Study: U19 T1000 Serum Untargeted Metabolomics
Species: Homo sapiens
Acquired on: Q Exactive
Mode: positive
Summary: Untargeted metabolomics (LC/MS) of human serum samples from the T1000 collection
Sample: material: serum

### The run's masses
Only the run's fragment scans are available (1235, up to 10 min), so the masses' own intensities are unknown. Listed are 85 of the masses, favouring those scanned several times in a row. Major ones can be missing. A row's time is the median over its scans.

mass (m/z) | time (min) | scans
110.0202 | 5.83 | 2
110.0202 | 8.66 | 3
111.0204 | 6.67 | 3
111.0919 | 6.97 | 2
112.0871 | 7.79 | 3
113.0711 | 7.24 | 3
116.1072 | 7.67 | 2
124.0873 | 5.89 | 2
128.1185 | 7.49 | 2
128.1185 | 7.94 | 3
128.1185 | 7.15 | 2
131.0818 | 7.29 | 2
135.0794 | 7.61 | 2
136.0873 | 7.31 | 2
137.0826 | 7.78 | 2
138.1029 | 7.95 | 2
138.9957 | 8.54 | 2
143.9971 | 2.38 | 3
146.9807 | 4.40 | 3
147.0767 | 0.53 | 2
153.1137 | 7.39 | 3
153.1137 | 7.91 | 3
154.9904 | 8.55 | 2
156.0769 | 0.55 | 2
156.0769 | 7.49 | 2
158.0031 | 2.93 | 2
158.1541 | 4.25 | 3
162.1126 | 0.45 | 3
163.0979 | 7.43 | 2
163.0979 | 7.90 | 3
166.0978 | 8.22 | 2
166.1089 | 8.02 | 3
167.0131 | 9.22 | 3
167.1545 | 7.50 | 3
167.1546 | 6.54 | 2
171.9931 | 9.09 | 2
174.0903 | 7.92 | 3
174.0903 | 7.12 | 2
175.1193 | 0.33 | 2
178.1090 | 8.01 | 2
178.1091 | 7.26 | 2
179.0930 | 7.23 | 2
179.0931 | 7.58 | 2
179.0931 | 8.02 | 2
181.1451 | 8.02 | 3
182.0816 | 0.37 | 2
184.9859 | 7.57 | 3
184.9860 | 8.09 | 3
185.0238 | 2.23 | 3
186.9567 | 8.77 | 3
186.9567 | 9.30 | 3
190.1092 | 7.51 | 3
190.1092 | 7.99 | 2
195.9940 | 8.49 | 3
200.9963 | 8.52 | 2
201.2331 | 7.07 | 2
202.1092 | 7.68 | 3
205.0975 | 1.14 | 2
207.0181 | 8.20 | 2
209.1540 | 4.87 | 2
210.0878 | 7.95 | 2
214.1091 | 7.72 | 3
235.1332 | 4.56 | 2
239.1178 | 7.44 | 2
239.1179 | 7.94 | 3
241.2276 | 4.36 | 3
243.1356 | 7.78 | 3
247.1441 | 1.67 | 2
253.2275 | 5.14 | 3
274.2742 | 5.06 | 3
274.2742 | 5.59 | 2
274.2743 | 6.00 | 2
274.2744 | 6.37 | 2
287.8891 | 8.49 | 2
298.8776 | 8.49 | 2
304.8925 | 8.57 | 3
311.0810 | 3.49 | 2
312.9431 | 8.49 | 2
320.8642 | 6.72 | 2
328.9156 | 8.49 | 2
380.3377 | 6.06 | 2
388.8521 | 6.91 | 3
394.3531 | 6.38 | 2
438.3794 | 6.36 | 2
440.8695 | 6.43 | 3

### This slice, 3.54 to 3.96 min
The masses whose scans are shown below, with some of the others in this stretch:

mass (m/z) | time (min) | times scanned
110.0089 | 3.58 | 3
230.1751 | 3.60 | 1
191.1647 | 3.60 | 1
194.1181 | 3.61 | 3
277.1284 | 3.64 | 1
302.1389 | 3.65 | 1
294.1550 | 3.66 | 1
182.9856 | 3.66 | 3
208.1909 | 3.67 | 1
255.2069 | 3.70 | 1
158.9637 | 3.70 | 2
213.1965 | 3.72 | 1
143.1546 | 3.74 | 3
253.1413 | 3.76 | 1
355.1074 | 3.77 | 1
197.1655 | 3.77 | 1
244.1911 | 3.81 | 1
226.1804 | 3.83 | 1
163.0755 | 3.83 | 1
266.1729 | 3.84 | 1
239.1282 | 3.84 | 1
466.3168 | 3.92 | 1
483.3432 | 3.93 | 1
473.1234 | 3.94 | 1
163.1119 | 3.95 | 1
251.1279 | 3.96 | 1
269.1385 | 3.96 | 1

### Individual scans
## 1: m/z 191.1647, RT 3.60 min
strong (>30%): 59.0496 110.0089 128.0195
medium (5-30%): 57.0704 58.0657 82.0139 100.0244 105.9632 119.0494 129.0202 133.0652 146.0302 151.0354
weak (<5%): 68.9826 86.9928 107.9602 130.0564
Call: C10H23O3+; most likely C10H22O3 as [M+H]+. No structure assigned. Some main peaks are unassigned, so the spectrum may be mixed.

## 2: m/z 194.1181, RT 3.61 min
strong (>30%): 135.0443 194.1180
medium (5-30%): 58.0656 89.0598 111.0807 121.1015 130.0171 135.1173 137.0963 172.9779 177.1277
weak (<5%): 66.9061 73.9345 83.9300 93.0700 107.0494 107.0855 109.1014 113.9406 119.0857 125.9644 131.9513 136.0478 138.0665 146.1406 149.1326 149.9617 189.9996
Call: C11H16NO2+; most likely C11H15NO2 as [M+H]+. No structure assigned.
Peaks:
194.1180 C11H16NO2+ (precursor)
137.0963 C9H13O+ loss of C2H3NO
135.1173 C10H15+ loss of CHNO2
135.0443 C8H7O2+ loss of C3H9N
121.1015 C9H13+ loss of C2H3NO2
119.0857 C9H11+ loss of C2H5NO2
111.0807 C7H11O+ loss of C4H5NO
109.1014 C8H13+ loss of C3H3NO2
107.0494 C7H7O+ loss of C4H9NO
93.0700 C7H9+
58.0656 C3H8N+

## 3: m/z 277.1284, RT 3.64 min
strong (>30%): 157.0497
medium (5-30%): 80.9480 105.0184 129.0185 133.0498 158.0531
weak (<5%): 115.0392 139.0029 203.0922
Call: [M+H]+, C12H20O7, CCOC(=O)CC(O)(CC(=O)OCC)C(=O)OCC, Triethyl citrate [level 2].
Peaks:
203.0922 C9H15O5+ loss of C3H6O2
157.0497 C7H9O4+
133.0498 C5H9O4+
129.0185 C5H5O4+
115.0392 C5H7O3+
105.0184 C3H5O4+

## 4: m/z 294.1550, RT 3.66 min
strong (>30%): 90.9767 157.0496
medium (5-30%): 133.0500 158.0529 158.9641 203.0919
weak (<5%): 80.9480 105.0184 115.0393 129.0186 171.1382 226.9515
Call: Elutes with scan 3, and the two masses fit one molecule, C12H20O7, as [M+H]+ there and [M+NH4]+ here. [M+NH4]+ of C12H20O7, probably Triethyl citrate, CCOC(=O)CC(O)(CC(=O)OCC)C(=O)OCC. Class: Carboxylic acids and derivatives.
Peaks:
203.0919 C9H15O5+ loss of C3H9NO2
157.0496 C7H9O4+
133.0500 C5H9O4+
129.0186 C5H5O4+
Ranked candidates for C12H20O7 [M+NH4]+:
Triethyl citrate, CCOC(=O)CC(O)(CC(=O)OCC)C(=O)OCC: 0.89
something else: 0.11

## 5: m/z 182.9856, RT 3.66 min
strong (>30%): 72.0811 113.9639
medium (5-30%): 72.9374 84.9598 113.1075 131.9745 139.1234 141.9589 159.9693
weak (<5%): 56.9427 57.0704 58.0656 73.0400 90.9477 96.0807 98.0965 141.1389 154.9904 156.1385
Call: Likely iron adduct ion: FeC5H7N2O2+.

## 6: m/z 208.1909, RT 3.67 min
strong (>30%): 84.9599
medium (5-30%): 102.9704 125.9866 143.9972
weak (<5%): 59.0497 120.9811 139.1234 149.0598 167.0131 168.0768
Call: Ion formula probably C10H26NO3+. This scan alone may not settle the call. Some main peaks are unassigned, so the spectrum may be mixed.

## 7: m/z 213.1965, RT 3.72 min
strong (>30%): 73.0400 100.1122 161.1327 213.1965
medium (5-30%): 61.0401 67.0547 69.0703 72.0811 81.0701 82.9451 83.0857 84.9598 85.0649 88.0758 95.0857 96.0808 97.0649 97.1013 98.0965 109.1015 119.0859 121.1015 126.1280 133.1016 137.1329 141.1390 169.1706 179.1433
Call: C12H25N2O+; most likely C12H24N2O as [M+H]+. No structure assigned.
Peaks:
213.1965 C12H25N2O+ (precursor)
169.1706 C10H21N2+ loss of C2H4O
141.1390 C8H17N2+ loss of C4H8O
137.1329 C10H17+ loss of C2H8N2O
126.1280 C8H16N+ loss of C4H9NO
121.1015 C9H13+
109.1015 C8H13+
100.1122 C6H14N+
98.0965 C6H12N+
97.1013 C7H13+
97.0649 C6H9O+
96.0808 C6H10N+
95.0857 C7H11+
88.0758 C4H10NO+
85.0649 C5H9O+
83.0857 C6H11+
81.0701 C6H9+
73.0400 C2H5N2O+
72.0811 C4H10N+
69.0703 C5H9+
67.0547 C5H7+

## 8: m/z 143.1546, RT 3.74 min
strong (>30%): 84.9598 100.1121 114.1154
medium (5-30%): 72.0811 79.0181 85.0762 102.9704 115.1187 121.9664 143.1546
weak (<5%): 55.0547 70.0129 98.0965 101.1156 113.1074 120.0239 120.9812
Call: C8H19N2+; most likely C8H18N2 as [M+H]+. No structure assigned.
Peaks:
143.1546 C8H19N2+ (precursor)
100.1121 C6H14N+ loss of C2H5N
98.0965 C6H12N+ loss of C2H7N
85.0762 C4H9N2+ loss of C4H10
72.0811 C4H10N+ loss of C4H9N

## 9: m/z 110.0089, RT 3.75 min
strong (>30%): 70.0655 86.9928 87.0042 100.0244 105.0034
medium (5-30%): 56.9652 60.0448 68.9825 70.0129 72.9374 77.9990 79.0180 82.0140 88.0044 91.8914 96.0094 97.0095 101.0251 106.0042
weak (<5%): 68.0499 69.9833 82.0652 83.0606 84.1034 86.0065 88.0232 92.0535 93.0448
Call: Likely magnesium adduct ion: MgC3H4NO2+.

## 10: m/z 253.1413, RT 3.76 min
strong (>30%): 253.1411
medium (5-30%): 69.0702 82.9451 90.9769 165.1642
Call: Ion formula probably C12H22NaO4+.
Peaks:
253.1411 C12H22NaO4+ (precursor)
69.0702 C5H9+
Ranked candidates for C12H22O4 [M+Na]+:
CC1CCC(C(C)C)C(OC(=O)C(O)O)C1: 0.14
something else: 0.86

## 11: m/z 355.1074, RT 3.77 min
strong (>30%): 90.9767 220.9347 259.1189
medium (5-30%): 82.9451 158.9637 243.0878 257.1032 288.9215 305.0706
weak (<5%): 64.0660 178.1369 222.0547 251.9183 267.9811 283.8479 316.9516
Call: Ion formula C14H19N4O5S+; adduct and structure open. This scan alone may not settle the call. Some main peaks are unassigned, so the spectrum may be mixed.

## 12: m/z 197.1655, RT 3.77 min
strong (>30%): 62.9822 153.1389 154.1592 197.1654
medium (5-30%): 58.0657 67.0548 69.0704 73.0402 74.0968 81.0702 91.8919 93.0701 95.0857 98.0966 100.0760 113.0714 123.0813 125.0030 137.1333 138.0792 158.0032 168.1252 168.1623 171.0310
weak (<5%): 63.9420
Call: Ion formula probably C11H21N2O+.
Peaks:
197.1654 C11H21N2O+ (precursor)
154.1592 C10H20N+ loss of HNCO
153.1389 C9H17N2+ loss of C2H4O
137.1333 C10H17+ loss of CH4N2O
123.0813 C8H11O+ loss of C3H10N2
113.0714 C5H9N2O+ loss of C6H12
100.0760 C5H10NO+ loss of C6H11N
98.0966 C6H12N+ loss of C5H9NO
95.0857 C7H11+
93.0701 C7H9+
81.0702 C6H9+
74.0968 C4H12N+
73.0402 C2H5N2O+
69.0704 C5H9+
67.0548 C5H7+
58.0657 C3H8N+
Ranked candidates for C11H20N2O [M+H]+:
CC(C)=CCCC(C)=CCNC(N)=O (in silico): 0.15
something else: 0.85

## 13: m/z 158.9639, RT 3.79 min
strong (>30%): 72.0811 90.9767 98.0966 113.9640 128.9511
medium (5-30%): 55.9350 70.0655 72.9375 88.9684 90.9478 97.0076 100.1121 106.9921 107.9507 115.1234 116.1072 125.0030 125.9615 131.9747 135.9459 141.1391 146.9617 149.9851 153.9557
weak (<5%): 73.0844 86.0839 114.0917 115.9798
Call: Reads as salt cluster ion. This scan alone may not settle the call.

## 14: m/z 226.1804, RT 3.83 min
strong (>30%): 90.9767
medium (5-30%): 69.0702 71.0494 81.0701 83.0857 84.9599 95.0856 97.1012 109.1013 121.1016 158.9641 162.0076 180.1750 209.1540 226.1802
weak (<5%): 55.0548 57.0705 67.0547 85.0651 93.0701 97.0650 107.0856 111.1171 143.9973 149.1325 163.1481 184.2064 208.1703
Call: Ion formula probably C13H24NO2+. Some main peaks are unassigned, so the spectrum may be mixed.

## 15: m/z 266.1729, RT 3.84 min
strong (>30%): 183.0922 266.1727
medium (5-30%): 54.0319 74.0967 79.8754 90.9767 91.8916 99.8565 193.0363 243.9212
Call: Ion formula C13H25NNaO3+; adduct and structure open. Another ion of the same compound would help confirm this. Some main peaks are unassigned, so the spectrum may be mixed.

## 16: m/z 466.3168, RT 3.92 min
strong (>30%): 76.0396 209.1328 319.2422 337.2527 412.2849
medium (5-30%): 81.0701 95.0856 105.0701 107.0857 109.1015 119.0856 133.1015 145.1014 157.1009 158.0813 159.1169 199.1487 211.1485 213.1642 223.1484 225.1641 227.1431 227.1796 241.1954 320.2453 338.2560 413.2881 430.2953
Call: Putatively glycocholic acid (C26H43NO6, [M+H]+): CC(CCC(O)=NCC(=O)O)C1CCC2C3C(O)CC4CC(O)CCC4(C)C3CC(O)C12C.
Peaks:
430.2953 C26H40NO4+ loss of 2 H2O
412.2849 C26H38NO3+ loss of 3 H2O
337.2527 C24H33O+
319.2422 C24H31+
241.1954 C18H25+
227.1796 C17H23+
227.1431 C16H19O+
225.1641 C17H21+
223.1484 C17H19+
213.1642 C16H21+
211.1485 C16H19+
209.1328 C16H17+
199.1487 C15H19+
159.1169 C12H15+
158.0813 C7H12NO3+ from *C(C)CCC(O)=NCC(=O)O
157.1009 C12H13+
145.1014 C11H13+
133.1015 C10H13+
119.0856 C9H11+
109.1015 C8H13+
107.0857 C8H11+
105.0701 C8H9+
95.0856 C7H11+
81.0701 C6H9+
76.0396 C2H6NO2+

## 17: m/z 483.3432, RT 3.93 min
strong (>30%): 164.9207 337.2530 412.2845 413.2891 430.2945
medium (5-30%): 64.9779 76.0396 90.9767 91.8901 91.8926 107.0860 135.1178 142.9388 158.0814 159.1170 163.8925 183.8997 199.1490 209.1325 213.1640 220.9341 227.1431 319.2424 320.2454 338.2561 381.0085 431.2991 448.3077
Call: Elutes with scan 16, and together they fit one molecule, C26H43NO6, as [M+H]+ there and [M+NH4]+ here. Tentatively glycocholic acid, CC(CCC(=O)NCC(=O)O)C1CCC2C3C(O)CC4CC(O)CCC4(C)C3CC(O)C12C (C26H43NO6, [M+NH4]+). Class: Steroids and steroid derivatives.
Peaks:
448.3077 C26H42NO5+ loss of H2O + NH3
430.2945 C26H40NO4+ loss of 2 H2O + NH3
412.2845 C26H38NO3+
337.2530 C24H33O+
319.2424 C24H31+
227.1431 C16H19O+
213.1640 C16H21+
209.1325 C16H17+
199.1490 C15H19+
159.1170 C12H15+
158.0814 C7H12NO3+
135.1178 C10H15+
107.0860 C8H11+
76.0396 C2H6NO2+
Ranked candidates for C26H43NO6 [M+NH4]+:
glycocholic acid, CC(CCC(=O)NCC(=O)O)C1CCC2C3C(O)CC4CC(O)CCC4(C)C3CC(O)C12C: 0.68
glycohyocholic acid, CC(CCC(=O)NCC(=O)O)C1CCC2C3C(O)C(O)C4CC(O)CCC4(C)C3CCC12C: 0.06
CC(CCC(=O)NCC(=O)O)C1CCC2C3(O)CCC4CC(O)CCC4(C)C3CC(O)C12C: 0.03
something else: 0.23

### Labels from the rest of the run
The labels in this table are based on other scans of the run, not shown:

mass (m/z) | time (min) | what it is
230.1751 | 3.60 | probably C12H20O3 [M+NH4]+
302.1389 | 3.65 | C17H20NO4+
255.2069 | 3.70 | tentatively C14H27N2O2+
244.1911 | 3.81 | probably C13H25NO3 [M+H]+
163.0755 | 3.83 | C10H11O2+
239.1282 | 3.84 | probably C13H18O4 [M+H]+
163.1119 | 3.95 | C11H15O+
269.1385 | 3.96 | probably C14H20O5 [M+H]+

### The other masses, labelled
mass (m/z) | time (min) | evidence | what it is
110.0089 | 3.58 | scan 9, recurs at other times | probably a magnesium adduct ion (perhaps background, or a peak's tail)
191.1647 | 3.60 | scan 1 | probably C10H22O3 [M+H]+ (the spectrum may be mixed)
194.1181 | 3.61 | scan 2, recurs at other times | probably C11H15NO2 [M+H]+ (perhaps background, or a peak's tail)
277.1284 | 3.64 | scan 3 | putatively Triethyl citrate, C12H20O7 [M+H]+, usually a lab contaminant
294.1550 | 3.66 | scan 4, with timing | probably [M+NH4]+ of the molecule that gives 277.1284 (putatively Triethyl citrate), usually a lab contaminant
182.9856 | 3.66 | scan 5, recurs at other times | probably an iron adduct ion (perhaps background, or a peak's tail)
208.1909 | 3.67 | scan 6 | tentatively C10H26NO3+ (the spectrum may be mixed)
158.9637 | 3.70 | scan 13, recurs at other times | probably a salt cluster ion (perhaps background, or a peak's tail)
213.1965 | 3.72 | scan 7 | probably C12H24N2O [M+H]+
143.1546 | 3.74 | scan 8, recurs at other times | probably C8H18N2 [M+H]+ (perhaps background, or a peak's tail)
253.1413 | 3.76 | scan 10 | tentatively C12H22NaO4+
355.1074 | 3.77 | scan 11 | probably C14H19N4O5S+ (the spectrum may be mixed)
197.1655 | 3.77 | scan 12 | tentatively C11H21N2O+
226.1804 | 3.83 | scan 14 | tentatively C13H24NO2+ (the spectrum may be mixed)
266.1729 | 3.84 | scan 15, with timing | probably [M+Na]+ of the molecule that gives 244.1911 (C13H25NO3)
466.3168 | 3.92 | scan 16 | putatively glycocholic acid, C26H43NO6 [M+H]+
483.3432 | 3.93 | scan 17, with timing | probably [M+NH4]+ of the molecule that gives 466.3168 (putatively glycocholic acid)
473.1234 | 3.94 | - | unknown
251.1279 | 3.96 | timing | probably [M+H-H2O]+ of the molecule that gives 269.1385 (C14H20O5)

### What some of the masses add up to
- At 3.64 min, 2 masses probably come from one molecule, putatively Triethyl citrate (C12H20O7), usually a lab contaminant: 277.1284 [M+H]+ and 294.1550 [M+NH4]+.
- At 3.81 min, 2 masses probably come from one molecule, C13H25NO3: 244.1911 [M+H]+ and 266.1729 [M+Na]+.
- At 3.92 min, 2 masses probably come from one molecule, putatively glycocholic acid (C26H43NO6): 466.3168 [M+H]+ and 483.3432 [M+NH4]+.
- At 3.96 min, 2 masses probably come from one molecule, C14H20O5: 269.1385 [M+H]+ and 251.1279 [M+H-H2O]+.